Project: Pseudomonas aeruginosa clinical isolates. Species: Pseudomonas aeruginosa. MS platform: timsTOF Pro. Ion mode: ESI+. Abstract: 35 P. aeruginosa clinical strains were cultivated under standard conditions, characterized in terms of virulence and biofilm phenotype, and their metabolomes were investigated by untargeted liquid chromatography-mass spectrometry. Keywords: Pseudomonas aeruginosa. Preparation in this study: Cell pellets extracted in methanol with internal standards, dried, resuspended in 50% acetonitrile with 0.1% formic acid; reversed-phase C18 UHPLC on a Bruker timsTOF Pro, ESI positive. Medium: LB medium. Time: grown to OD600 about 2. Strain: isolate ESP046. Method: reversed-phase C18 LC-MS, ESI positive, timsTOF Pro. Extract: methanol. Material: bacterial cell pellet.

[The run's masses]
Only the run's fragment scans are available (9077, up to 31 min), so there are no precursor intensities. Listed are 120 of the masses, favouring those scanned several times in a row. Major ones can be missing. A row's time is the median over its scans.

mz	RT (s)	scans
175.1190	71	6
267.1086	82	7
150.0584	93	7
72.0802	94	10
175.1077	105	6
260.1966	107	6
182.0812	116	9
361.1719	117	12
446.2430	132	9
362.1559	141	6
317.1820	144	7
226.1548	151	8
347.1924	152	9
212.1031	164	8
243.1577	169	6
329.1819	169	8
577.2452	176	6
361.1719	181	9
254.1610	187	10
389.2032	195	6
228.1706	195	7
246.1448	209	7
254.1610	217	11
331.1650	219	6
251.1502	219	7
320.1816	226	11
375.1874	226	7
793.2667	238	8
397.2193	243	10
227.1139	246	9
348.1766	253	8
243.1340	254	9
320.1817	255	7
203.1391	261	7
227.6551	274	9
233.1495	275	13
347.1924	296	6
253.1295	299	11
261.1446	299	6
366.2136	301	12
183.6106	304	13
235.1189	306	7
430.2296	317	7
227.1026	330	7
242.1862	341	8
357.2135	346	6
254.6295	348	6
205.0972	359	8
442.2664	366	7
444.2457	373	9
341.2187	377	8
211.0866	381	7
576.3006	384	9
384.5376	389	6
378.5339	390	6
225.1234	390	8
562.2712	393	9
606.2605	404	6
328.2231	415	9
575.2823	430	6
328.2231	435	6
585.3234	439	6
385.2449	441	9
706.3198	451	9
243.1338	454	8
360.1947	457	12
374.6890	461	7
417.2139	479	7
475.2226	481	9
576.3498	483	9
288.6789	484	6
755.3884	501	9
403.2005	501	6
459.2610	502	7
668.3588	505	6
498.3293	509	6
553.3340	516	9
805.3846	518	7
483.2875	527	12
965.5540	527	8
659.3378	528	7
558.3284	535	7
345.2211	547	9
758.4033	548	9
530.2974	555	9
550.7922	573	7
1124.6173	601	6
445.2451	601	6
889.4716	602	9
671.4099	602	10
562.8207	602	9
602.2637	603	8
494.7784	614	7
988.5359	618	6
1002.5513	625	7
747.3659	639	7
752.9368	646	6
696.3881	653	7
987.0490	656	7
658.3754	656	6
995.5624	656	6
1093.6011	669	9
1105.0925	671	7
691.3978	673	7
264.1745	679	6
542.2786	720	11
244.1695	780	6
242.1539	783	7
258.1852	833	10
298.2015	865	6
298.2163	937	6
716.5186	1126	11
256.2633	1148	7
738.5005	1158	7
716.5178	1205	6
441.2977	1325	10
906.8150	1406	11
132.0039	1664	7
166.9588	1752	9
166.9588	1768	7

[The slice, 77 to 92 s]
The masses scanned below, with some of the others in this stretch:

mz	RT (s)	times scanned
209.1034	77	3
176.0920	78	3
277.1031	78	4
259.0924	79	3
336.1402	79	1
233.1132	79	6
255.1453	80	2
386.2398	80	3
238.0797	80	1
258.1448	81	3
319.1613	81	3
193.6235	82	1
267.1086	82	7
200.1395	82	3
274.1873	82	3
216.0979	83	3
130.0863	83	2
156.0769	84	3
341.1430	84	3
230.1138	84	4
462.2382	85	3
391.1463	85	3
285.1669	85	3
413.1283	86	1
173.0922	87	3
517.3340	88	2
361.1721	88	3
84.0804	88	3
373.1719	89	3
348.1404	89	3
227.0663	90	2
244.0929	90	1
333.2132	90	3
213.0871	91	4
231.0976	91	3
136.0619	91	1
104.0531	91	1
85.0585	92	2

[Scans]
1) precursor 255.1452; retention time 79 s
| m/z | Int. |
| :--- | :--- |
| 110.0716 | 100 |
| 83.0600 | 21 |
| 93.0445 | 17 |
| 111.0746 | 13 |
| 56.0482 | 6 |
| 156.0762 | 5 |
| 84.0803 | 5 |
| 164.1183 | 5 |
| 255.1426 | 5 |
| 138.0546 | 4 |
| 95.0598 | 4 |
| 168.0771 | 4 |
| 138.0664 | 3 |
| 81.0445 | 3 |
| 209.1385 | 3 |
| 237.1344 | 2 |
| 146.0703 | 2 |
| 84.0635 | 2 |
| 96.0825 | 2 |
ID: Tentative: histidyl-dl-valine (C11H18N4O3, [M+H]+), CC(C)C(NC(=O)C(N)Cc1c[nH]cn1)C(=O)O, or a close isomer.
Fragment ions: 83.0600 = C4H7N2+; 84.0803 = C5H10N+; 93.0445 = C5H5N2+; 95.0598 = C5H7N2+; 110.0716 = C5H8N3+; 138.0664 = C6H8N3O+; 156.0762 = C6H10N3O2+; 164.1183 = C9H14N3+; 237.1344 = C11H17N4O2+; 255.1426 = precursor

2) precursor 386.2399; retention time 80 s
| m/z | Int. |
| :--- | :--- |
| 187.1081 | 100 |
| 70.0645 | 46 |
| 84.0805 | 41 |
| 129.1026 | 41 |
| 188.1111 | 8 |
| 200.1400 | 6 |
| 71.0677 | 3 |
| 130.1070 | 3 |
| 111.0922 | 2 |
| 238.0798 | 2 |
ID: C17H32N5O5+; most likely C17H31N5O5 as [M+H]+. No structure assigned. Likely class: Polypeptides.
Candidates for C17H31N5O5 [M+H]+, with the chance of each: CC(NC(=O)C1CCCN1C(=O)C(C)NC(=O)C(N)CCCCN)C(=O)O (in silico) 14%; CC(N)C(=O)NC(CCCCN)C(=O)N1CCCC1C(=O)NC(C)C(=O)O (in silico) 3%; none of these 83%
Fragment ions: 70.0645 = C4H8N+; 84.0805 = C5H10N+; 129.1026 = C6H13N2O+; 187.1081 = C8H15N2O3+; 200.1400 = C9H18N3O2+

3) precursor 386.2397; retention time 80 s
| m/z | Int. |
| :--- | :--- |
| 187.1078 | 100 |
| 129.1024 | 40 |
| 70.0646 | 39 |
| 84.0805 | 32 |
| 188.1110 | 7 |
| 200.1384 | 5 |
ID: C17H32N5O5+; most likely C17H31N5O5 as [M+H]+. No structure assigned. Likely class: Polypeptides.
Candidates for C17H31N5O5 [M+H]+, with the chance of each: CC(NC(=O)C1CCCN1C(=O)C(C)NC(=O)C(N)CCCCN)C(=O)O (in silico) 14%; CC(N)C(=O)NC(CCCCN)C(=O)N1CCCC1C(=O)NC(C)C(=O)O (in silico) 3%; none of these 83%
Fragment ions: 70.0646 = C4H8N+; 84.0805 = C5H10N+; 129.1024 = C6H13N2O+; 187.1078 = C8H15N2O3+

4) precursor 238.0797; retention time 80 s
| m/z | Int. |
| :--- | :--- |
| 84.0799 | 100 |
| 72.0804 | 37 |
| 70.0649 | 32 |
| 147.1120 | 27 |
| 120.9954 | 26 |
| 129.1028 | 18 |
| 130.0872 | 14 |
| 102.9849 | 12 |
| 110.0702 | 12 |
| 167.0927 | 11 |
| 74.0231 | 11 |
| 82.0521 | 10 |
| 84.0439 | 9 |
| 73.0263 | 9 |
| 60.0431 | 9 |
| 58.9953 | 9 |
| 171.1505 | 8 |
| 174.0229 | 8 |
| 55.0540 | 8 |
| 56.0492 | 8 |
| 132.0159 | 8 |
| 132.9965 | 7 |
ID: Ion formula C8H13N3NaO4+; adduct and structure open. Another ion of the same compound would help confirm this.
Fragment ions: 55.0540 = C4H7+; 56.0492 = C3H6N+; 70.0649 = C4H8N+; 72.0804 = C4H10N+; 74.0231 = C2H4NO2+; 84.0439 = C4H6NO+; 84.0799 = C5H10N+; 129.1028 = C6H13N2O+; 130.0872 = C6H12NO2+

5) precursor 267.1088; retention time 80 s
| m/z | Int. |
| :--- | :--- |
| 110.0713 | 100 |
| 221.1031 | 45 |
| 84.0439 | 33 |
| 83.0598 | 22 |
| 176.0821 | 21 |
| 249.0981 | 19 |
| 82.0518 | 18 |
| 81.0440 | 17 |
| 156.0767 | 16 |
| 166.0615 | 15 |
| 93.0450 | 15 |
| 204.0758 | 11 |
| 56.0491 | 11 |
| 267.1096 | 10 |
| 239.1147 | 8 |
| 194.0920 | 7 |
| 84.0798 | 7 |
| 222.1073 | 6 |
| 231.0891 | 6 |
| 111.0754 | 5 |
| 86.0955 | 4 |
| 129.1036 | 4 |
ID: Ion formula C11H15N4O4+; adduct and structure open. Likely class: Carboxylic acids and derivatives.
Candidates for C11H14N4O4 [M+H]+, with the chance of each: O=C(O)CCC1NC(=O)C(Cc2cnc[nH]2)NC1=O (in silico) 8%; O=C1CCC(C(=O)NC(Cc2cnc[nH]2)C(=O)O)N1 3%; none of these 89%
Fragment ions: 56.0491 = C3H6N+; 81.0440 = C4H5N2+; 83.0598 = C4H7N2+; 84.0439 = C4H6NO+; 86.0955 = C5H12N+; 93.0450 = C5H5N2+; 110.0713 = C5H8N3+; 156.0767 = C6H10N3O2+; 166.0615 = C7H8N3O2+; 176.0821 = C9H10N3O+; 194.0920 = C9H12N3O2+; 221.1031 = C10H13N4O2+; 239.1147 = C10H15N4O3+; 249.0981 = C11H13N4O3+; 267.1096 = precursor

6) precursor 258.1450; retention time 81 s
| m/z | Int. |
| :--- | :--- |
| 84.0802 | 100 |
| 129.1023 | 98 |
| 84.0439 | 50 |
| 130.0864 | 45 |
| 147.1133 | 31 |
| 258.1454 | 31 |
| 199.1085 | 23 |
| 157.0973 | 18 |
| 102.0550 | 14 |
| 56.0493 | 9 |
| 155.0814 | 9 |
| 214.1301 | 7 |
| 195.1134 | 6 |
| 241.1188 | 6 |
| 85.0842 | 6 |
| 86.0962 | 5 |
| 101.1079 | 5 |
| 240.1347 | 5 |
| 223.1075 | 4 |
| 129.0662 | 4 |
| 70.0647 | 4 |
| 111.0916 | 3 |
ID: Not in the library, but it fragments like a known compound (NC(CCCCNC(=O)CCC(N)C(=O)O)C(=O)O) offset by -18.0106 = -H2O. That gives C11H20N3O4+. The link is tentative.
Fragment ions: 56.0493 = C3H6N+; 70.0647 = C4H8N+; 84.0439 = C4H6NO+; 84.0802 = C5H10N+; 101.1079 = C5H13N2+; 102.0550 = C4H8NO2+; 111.0916 = C6H11N2+; 129.1023 = C6H13N2O+; 130.0864 = C6H12NO2+; 147.1133 = C6H15N2O2+; 195.1134 = C10H15N2O2+; 240.1347 = C11H18N3O3+; 241.1188 = C11H17N2O4+; 258.1454 = precursor

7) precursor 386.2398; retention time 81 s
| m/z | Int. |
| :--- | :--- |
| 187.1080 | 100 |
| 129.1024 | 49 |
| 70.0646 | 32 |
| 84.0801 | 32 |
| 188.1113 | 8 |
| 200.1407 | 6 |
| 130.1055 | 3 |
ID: C17H32N5O5+; most likely C17H31N5O5 as [M+H]+. No structure assigned.
Candidates for C17H31N5O5 [M+H]+, with the chance of each: CC(NC(=O)C1CCCN1C(=O)C(C)NC(=O)C(N)CCCCN)C(=O)O (in silico) 14%; CC(N)C(=O)NC(CCCCN)C(=O)N1CCCC1C(=O)NC(C)C(=O)O (in silico) 3%; none of these 83%
Fragment ions: 70.0646 = C4H8N+; 84.0801 = C5H10N+; 129.1024 = C6H13N2O+; 187.1080 = C8H15N2O3+

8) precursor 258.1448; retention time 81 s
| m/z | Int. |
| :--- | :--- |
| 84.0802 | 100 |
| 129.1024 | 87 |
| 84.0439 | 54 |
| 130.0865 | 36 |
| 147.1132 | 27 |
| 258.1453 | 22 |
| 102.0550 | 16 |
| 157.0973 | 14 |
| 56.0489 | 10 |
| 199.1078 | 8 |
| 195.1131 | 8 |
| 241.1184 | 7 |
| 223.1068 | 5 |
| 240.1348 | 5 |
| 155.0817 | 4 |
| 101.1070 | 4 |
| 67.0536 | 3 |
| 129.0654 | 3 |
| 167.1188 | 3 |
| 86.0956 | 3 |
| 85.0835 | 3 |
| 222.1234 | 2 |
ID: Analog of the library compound (NC(CCCCNC(=O)CCC(N)C(=O)O)C(=O)O); mass difference -18.0106, -H2O. Ion formula C11H20N3O4+. The formula is firmer than the structure.
Fragment ions: 56.0489 = C3H6N+; 84.0439 = C4H6NO+; 84.0802 = C5H10N+; 101.1070 = C5H13N2+; 102.0550 = C4H8NO2+; 129.1024 = C6H13N2O+; 130.0865 = C6H12NO2+; 147.1132 = C6H15N2O2+; 167.1188 = C9H15N2O+; 195.1131 = C10H15N2O2+; 240.1348 = C11H18N3O3+; 241.1184 = C11H17N2O4+; 258.1453 = precursor

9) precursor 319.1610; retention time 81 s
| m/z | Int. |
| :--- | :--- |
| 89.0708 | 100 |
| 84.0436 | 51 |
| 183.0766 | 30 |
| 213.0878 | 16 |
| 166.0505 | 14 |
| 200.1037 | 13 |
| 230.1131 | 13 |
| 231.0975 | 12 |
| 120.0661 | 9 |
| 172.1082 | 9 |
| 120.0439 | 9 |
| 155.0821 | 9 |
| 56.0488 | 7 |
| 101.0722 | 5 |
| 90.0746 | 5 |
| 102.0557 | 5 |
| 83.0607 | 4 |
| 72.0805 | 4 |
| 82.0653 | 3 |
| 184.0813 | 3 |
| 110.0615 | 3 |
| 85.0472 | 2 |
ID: Tentatively Ala-Gln-Thr, CC(N)C(=O)NC(CCC(N)=O)C(=O)NC(C(=O)O)C(C)O or a related isomer (C12H22N4O6, [M+H]+). Likely class: Polypeptides.
Candidates for C12H22N4O6 [M+H]+, with the chance of each: Ala-Gln-Thr, CC(N)C(=O)NC(CCC(N)=O)C(=O)NC(C(=O)O)C(C)O 37%; none of these 63%
Fragment ions: 56.0488 = C3H6N+; 83.0607 = C4H7N2+; 84.0436 = C4H6NO+; 89.0708 = C3H9N2O+; 102.0557 = C4H8NO2+; 120.0439 = C7H6NO+; 120.0661 = C4H10NO3+; 155.0821 = C7H11N2O2+; 166.0505 = C8H8NO3+; 172.1082 = C7H14N3O2+; 183.0766 = C8H11N2O3+; 200.1037 = C8H14N3O3+; 213.0878 = C9H13N2O4+; 230.1131 = C9H16N3O4+; 231.0975 = C9H15N2O5+

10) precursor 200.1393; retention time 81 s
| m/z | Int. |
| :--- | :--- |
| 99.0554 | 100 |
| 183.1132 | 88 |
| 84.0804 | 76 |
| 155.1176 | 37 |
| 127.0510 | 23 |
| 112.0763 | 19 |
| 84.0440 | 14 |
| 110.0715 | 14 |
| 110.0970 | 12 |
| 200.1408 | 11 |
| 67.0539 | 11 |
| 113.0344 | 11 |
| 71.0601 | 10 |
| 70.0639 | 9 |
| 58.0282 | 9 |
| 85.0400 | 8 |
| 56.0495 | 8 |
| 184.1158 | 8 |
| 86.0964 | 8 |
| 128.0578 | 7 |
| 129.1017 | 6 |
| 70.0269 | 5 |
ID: Ion formula C9H18N3O2+; adduct and structure open.
Candidates for C9H17N3O2 [M+H]+, with the chance of each: 3-(4-aminobutyl)-6-methylpiperazine-2,5-dione, CC1NC(=O)C(CCCCN)NC1=O 27%; none of these 73%
Fragment ions: 56.0495 = C3H6N+; 58.0282 = C2H4NO+; 67.0539 = C5H7+; 71.0601 = C3H7N2+; 84.0440 = C4H6NO+; 84.0804 = C5H10N+; 85.0400 = C3H5N2O+; 86.0964 = C5H12N+; 99.0554 = C4H7N2O+; 110.0715 = C5H8N3+; 110.0970 = C7H12N+; 112.0763 = C6H10NO+; 113.0344 = C4H5N2O2+; 127.0510 = C5H7N2O2+; 129.1017 = C6H13N2O+; 155.1176 = C8H15N2O+; 183.1132 = C9H15N2O2+; 200.1408 = precursor

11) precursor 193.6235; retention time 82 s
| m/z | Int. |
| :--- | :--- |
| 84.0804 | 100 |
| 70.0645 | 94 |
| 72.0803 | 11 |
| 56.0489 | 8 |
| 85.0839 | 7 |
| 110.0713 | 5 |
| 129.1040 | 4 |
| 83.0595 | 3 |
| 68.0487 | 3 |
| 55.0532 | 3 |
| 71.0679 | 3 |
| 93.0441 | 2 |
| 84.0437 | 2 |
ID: No confident match or formula.

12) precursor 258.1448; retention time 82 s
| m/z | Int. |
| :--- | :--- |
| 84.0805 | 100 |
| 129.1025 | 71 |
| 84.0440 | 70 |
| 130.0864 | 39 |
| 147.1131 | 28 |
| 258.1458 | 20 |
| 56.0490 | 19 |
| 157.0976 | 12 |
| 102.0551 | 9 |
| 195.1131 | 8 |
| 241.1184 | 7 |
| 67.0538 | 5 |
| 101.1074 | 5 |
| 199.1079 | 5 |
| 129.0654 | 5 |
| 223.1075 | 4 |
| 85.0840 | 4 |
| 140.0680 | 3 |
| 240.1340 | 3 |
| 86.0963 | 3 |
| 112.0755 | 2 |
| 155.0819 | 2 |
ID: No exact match. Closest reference: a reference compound, NC(CCCCNC(=O)CCC(N)C(=O)O)C(=O)O ([M+H]+ 276.1554), shifted by -18.0106 (-H2O). That gives C11H20N3O4+. Treat the relationship as a lead only.
Fragment ions: 56.0490 = C3H6N+; 84.0440 = C4H6NO+; 84.0805 = C5H10N+; 101.1074 = C5H13N2+; 102.0551 = C4H8NO2+; 112.0755 = C6H10NO+; 129.1025 = C6H13N2O+; 130.0864 = C6H12NO2+; 147.1131 = C6H15N2O2+; 195.1131 = C10H15N2O2+; 240.1340 = C11H18N3O3+; 241.1184 = C11H17N2O4+; 258.1458 = precursor

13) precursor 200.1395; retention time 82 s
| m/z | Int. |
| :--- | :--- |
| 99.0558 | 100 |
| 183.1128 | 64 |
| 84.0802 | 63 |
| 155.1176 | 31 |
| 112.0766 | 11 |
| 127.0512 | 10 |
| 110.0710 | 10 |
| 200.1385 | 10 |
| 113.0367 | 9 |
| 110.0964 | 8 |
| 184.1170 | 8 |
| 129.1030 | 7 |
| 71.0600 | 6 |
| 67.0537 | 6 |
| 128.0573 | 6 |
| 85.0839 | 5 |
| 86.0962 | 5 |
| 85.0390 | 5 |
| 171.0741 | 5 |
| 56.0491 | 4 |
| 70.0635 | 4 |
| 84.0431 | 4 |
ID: Ion formula C9H18N3O2+; adduct and structure open. Likely class: Carboxylic acids and derivatives.
Candidates for C9H17N3O2 [M+H]+, with the chance of each: 3-(4-aminobutyl)-6-methylpiperazine-2,5-dione, CC1NC(=O)C(CCCCN)NC1=O 27%; none of these 73%
Fragment ions: 56.0491 = C3H6N+; 67.0537 = C5H7+; 71.0600 = C3H7N2+; 84.0802 = C5H10N+; 85.0390 = C3H5N2O+; 86.0962 = C5H12N+; 99.0558 = C4H7N2O+; 110.0710 = C5H8N3+; 110.0964 = C7H12N+; 112.0766 = C6H10NO+; 127.0512 = C5H7N2O2+; 129.1030 = C6H13N2O+; 155.1176 = C8H15N2O+; 183.1128 = C9H15N2O2+; 200.1385 = precursor

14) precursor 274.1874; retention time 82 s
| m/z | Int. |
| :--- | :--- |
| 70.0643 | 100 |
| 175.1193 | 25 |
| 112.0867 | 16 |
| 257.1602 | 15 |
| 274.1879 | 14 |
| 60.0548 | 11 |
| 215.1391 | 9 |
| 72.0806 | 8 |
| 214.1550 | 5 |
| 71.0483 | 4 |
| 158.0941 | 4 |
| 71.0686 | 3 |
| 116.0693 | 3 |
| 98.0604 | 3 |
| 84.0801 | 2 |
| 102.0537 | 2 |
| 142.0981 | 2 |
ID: C11H24N5O3+; most likely C11H23N5O3 as [M+H]+. No structure assigned.
Candidates for C11H23N5O3 [M+H]+, with the chance of each: Arg-Val, CC(C)C(NC(=O)C(N)CCCNC(=N)N)C(=O)O 20%; none of these 80%
Fragment ions: 70.0643 = C4H8N+; 72.0806 = C4H10N+; 112.0867 = C5H10N3+; 175.1193 = C6H15N4O2+; 214.1550 = C10H20N3O2+; 215.1391 = C10H19N2O3+; 257.1602 = C11H21N4O3+; 274.1879 = precursor

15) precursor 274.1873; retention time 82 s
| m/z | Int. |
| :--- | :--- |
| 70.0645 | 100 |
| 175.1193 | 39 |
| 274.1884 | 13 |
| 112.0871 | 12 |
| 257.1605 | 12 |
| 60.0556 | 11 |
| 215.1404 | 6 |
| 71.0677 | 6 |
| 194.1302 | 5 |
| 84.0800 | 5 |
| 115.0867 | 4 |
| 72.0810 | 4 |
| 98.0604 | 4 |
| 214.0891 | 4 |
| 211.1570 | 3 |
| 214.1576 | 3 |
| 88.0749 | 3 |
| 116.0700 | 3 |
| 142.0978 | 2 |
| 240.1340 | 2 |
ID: C11H24N5O3+; most likely C11H23N5O3 as [M+H]+. No structure assigned.
Candidates for C11H23N5O3 [M+H]+, with the chance of each: Arg-Val, CC(C)C(NC(=O)C(N)CCCNC(=N)N)C(=O)O 20%; none of these 80%
Fragment ions: 70.0645 = C4H8N+; 72.0810 = C4H10N+; 84.0800 = C5H10N+; 112.0871 = C5H10N3+; 115.0867 = C5H11N2O+; 175.1193 = C6H15N4O2+; 257.1605 = C11H21N4O3+; 274.1884 = precursor

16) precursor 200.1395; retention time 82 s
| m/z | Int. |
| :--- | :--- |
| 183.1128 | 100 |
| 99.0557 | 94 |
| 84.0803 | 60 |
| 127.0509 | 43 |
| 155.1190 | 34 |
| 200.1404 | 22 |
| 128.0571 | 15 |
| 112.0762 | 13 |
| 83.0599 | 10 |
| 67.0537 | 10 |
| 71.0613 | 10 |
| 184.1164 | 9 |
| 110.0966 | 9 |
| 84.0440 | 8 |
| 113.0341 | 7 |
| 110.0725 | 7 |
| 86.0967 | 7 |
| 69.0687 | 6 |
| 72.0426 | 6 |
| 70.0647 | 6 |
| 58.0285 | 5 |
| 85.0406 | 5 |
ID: Ion formula C9H18N3O2+; adduct and structure open.
Candidates for C9H17N3O2 [M+H]+, with the chance of each: 3-(4-aminobutyl)-6-methylpiperazine-2,5-dione, CC1NC(=O)C(CCCCN)NC1=O 27%; none of these 73%
Fragment ions: 58.0285 = C2H4NO+; 67.0537 = C5H7+; 70.0647 = C4H8N+; 71.0613 = C3H7N2+; 83.0599 = C4H7N2+; 84.0440 = C4H6NO+; 84.0803 = C5H10N+; 85.0406 = C3H5N2O+; 86.0967 = C5H12N+; 99.0557 = C4H7N2O+; 110.0966 = C7H12N+; 112.0762 = C6H10NO+; 113.0341 = C4H5N2O2+; 127.0509 = C5H7N2O2+; 183.1128 = C9H15N2O2+; 200.1404 = precursor

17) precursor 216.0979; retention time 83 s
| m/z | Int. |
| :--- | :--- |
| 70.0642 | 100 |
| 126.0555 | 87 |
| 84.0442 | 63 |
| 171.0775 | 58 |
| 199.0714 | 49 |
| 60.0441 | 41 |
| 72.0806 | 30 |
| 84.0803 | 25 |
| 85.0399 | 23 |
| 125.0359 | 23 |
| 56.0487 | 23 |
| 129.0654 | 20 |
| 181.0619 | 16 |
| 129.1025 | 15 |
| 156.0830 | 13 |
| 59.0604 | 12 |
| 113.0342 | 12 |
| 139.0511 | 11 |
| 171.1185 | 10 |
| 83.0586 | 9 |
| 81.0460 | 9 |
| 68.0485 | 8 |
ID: Ion formula C8H14N3O4+; adduct and structure open.
Fragment ions: 56.0487 = C3H6N+; 59.0604 = C2H7N2+; 60.0441 = C2H6NO+; 70.0642 = C4H8N+; 72.0806 = C4H10N+; 84.0442 = C4H6NO+; 84.0803 = C5H10N+; 85.0399 = C3H5N2O+; 113.0342 = C4H5N2O2+; 126.0555 = C6H8NO2+; 129.0654 = C5H9N2O2+; 129.1025 = C6H13N2O+; 139.0511 = C6H7N2O2+; 171.0775 = C7H11N2O3+; 181.0619 = C8H9N2O3+; 199.0714 = C8H11N2O4+

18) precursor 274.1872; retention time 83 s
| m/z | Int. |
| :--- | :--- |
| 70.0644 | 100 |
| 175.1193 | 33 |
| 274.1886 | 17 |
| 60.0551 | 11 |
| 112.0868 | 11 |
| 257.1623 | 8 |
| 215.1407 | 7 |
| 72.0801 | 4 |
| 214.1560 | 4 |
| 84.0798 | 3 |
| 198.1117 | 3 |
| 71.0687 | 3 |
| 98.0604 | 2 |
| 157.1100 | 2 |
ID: C11H24N5O3+; most likely C11H23N5O3 as [M+H]+. No structure assigned.
Candidates for C11H23N5O3 [M+H]+, with the chance of each: Arg-Val, CC(C)C(NC(=O)C(N)CCCNC(=N)N)C(=O)O 20%; none of these 80%
Fragment ions: 70.0644 = C4H8N+; 112.0868 = C5H10N3+; 175.1193 = C6H15N4O2+; 274.1886 = precursor

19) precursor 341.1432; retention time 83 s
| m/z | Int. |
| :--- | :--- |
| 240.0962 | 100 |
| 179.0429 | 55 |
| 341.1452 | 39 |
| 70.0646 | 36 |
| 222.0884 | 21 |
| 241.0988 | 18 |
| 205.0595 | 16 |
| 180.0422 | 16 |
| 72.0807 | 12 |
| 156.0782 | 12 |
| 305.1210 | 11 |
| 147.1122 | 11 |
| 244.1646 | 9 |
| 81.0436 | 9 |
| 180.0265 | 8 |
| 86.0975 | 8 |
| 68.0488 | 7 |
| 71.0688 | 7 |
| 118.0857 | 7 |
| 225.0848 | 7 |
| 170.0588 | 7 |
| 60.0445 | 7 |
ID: Appears at about the same time as scan 9, and together they fit one molecule, C12H22N4O6, as [M+H]+ there and [M+Na]+ here. So this ion is probably C12H22N4NaO6+.
Candidates for C12H22N4O6 [M+Na]+, with the chance of each: Ala-Gln-Thr, CC(N)C(=O)NC(CCC(N)=O)C(=O)NC(C(=O)O)C(C)O 26%; none of these 74%
Fragment ions: 60.0445 = C2H6NO+; 68.0488 = C4H6N+; 70.0646 = C4H8N+; 72.0807 = C4H10N+; 118.0857 = C5H12NO2+; 147.1122 = C6H15N2O2+; 156.0782 = C9H11NNa+; 179.0429 = C6H8N2NaO3+; 180.0265 = C6H7NNaO4+; 205.0595 = C8H10N2NaO3+; 222.0884 = C10H12N3O3+; 225.0848 = C8H14N2NaO4+; 240.0962 = C8H15N3NaO4+; 341.1452 = precursor

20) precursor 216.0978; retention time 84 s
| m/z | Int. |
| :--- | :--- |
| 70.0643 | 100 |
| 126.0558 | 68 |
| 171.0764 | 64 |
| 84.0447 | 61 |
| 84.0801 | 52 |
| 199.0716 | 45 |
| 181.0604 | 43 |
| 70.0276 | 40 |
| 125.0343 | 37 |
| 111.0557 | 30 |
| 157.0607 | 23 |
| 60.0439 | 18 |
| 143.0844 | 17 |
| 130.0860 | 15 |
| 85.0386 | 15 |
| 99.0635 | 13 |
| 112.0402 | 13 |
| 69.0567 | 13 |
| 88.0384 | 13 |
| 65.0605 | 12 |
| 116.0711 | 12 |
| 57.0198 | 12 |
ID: Ion formula C8H14N3O4+; adduct and structure open.
Fragment ions: 60.0439 = C2H6NO+; 70.0643 = C4H8N+; 84.0447 = C4H6NO+; 84.0801 = C5H10N+; 88.0384 = C3H6NO2+; 111.0557 = C5H7N2O+; 112.0402 = C5H6NO2+; 116.0711 = C5H10NO2+; 125.0343 = C5H5N2O2+; 126.0558 = C6H8NO2+; 130.0860 = C6H12NO2+; 157.0607 = C6H9N2O3+; 171.0764 = C7H11N2O3+; 181.0604 = C8H9N2O3+; 199.0716 = C8H11N2O4+

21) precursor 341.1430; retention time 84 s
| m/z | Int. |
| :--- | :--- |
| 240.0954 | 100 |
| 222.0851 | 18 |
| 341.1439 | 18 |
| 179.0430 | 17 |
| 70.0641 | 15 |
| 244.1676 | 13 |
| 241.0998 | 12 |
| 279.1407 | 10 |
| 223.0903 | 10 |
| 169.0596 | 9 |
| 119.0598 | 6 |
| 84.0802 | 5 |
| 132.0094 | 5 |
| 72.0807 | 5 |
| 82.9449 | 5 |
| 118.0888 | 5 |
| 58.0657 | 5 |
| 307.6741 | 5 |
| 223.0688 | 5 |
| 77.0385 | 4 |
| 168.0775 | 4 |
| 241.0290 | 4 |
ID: Appears at about the same time as scan 9, and together they fit one molecule, C12H22N4O6, as [M+H]+ there and [M+Na]+ here. So this ion is probably C12H22N4NaO6+.
Candidates for C12H22N4O6 [M+Na]+, with the chance of each: Ala-Gln-Thr, CC(N)C(=O)NC(CCC(N)=O)C(=O)NC(C(=O)O)C(C)O 26%; none of these 74%
Fragment ions: 58.0657 = C3H8N+; 72.0807 = C4H10N+; 77.0385 = C6H5+; 84.0802 = C5H10N+; 119.0598 = C7H7N2+; 168.0775 = C7H10N3O2+; 179.0430 = C6H8N2NaO3+; 222.0851 = C8H13N3NaO3+; 223.0688 = C8H12N2NaO4+; 240.0954 = C8H15N3NaO4+; 341.1439 = precursor

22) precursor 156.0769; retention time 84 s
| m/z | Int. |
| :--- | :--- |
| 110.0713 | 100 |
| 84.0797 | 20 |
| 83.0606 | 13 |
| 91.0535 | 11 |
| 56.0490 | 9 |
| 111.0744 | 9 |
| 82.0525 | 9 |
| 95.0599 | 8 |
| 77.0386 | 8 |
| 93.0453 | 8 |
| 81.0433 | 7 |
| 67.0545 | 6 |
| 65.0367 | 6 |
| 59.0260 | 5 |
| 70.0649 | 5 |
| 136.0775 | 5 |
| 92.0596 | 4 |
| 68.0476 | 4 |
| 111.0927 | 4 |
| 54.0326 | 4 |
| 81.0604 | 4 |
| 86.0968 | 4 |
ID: Likely histidine, NC(Cc1c[nH]cn1)C(=O)O (C6H9N3O2, [M+H]+).
Candidates for C6H9N3O2 [M+H]+, with the chance of each: histidine, NC(Cc1c[nH]cn1)C(=O)O 87%; none of these 13%
Fragment ions: 56.0490 = C3H6N+; 67.0545 = C5H7+; 70.0649 = C4H8N+; 83.0606 = C4H7N2+ (piece *Cc1c[nH]cn1); 93.0453 = C5H5N2+; 95.0599 = C5H7N2+; 110.0713 = C5H8N3+ histidine immonium

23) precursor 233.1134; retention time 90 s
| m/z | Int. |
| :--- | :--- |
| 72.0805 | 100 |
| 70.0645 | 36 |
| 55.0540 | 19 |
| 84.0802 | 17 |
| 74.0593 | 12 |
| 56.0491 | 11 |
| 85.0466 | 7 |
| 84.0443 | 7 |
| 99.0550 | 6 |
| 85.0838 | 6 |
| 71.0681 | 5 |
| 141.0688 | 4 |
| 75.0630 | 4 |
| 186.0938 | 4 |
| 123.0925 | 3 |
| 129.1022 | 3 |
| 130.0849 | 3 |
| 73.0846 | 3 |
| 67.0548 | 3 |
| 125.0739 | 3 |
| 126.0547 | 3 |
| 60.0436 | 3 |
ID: [M+H]+ of C9H16N2O5; best candidate, uncertain: N2-Succinyl-ornithine, NCCCC(NC(=O)CCC(=O)O)C(=O)O. Likely class: Carboxylic acids and derivatives. A better scan would help confirm this.
Candidates for C9H16N2O5 [M+H]+, with the chance of each: N2-Succinyl-ornithine, NCCCC(NC(=O)CCC(=O)O)C(=O)O 68%; none of these 32%
Fragment ions: 55.0540 = C4H7+; 56.0491 = C3H6N+; 70.0645 = C4H8N+; 72.0805 = C4H10N+; 74.0593 = C3H8NO+; 84.0443 = C4H6NO+; 84.0802 = C5H10N+; 99.0550 = C4H7N2O+

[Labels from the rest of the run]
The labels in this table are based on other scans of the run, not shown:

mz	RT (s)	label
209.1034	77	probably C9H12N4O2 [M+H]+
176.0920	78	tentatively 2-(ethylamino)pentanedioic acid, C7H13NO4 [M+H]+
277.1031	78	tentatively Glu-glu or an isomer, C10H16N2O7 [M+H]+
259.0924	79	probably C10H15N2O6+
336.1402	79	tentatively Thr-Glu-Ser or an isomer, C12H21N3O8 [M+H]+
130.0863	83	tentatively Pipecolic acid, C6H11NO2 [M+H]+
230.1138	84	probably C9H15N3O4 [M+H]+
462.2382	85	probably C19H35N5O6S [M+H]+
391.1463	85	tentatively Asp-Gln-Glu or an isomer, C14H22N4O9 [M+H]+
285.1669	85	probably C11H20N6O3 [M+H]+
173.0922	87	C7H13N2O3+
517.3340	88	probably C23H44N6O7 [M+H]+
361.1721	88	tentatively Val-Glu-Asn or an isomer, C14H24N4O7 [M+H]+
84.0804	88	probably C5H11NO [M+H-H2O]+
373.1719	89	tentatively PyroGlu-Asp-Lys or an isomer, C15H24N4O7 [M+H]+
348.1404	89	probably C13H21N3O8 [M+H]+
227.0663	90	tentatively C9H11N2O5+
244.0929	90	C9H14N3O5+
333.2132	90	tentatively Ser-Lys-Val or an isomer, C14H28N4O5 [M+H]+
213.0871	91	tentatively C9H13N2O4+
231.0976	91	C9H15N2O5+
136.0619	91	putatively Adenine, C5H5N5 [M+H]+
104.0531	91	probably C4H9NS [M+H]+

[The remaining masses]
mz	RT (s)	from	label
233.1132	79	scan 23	tentatively N2-Succinyl-ornithine, C9H16N2O5 [M+H]+
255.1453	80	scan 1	tentatively histidyl-dl-valine or an isomer, C11H18N4O3 [M+H]+
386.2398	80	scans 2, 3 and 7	probably C17H31N5O5 [M+H]+
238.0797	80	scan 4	probably C8H13N3NaO4+
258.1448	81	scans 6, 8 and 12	C11H20N3O4+
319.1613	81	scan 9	tentatively Ala-Gln-Thr or an isomer, C12H22N4O6 [M+H]+
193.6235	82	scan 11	unlabelled
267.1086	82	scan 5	C11H15N4O4+
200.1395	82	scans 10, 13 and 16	C9H18N3O2+
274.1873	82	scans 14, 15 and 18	probably C11H23N5O3 [M+H]+
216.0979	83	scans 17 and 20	C8H14N3O4+
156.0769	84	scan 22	likely histidine, C6H9N3O2 [M+H]+
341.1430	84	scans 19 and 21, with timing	probably [M+Na]+ of the molecule that gives 319.1613 (tentatively Ala-Gln-Thr or an isomer)
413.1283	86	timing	probably [M+Na]+ of the molecule that gives 391.1463 (tentatively Asp-Gln-Glu or an isomer)
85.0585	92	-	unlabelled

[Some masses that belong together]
- At 81 s, 2 masses probably come from one molecule, tentatively Ala-Gln-Thr or an isomer (C12H22N4O6): 319.1613 [M+H]+ and 341.1430 [M+Na]+.
- At 85 s, 2 masses probably come from one molecule, tentatively Asp-Gln-Glu or an isomer (C14H22N4O9): 391.1463 [M+H]+ and 413.1283 [M+Na]+.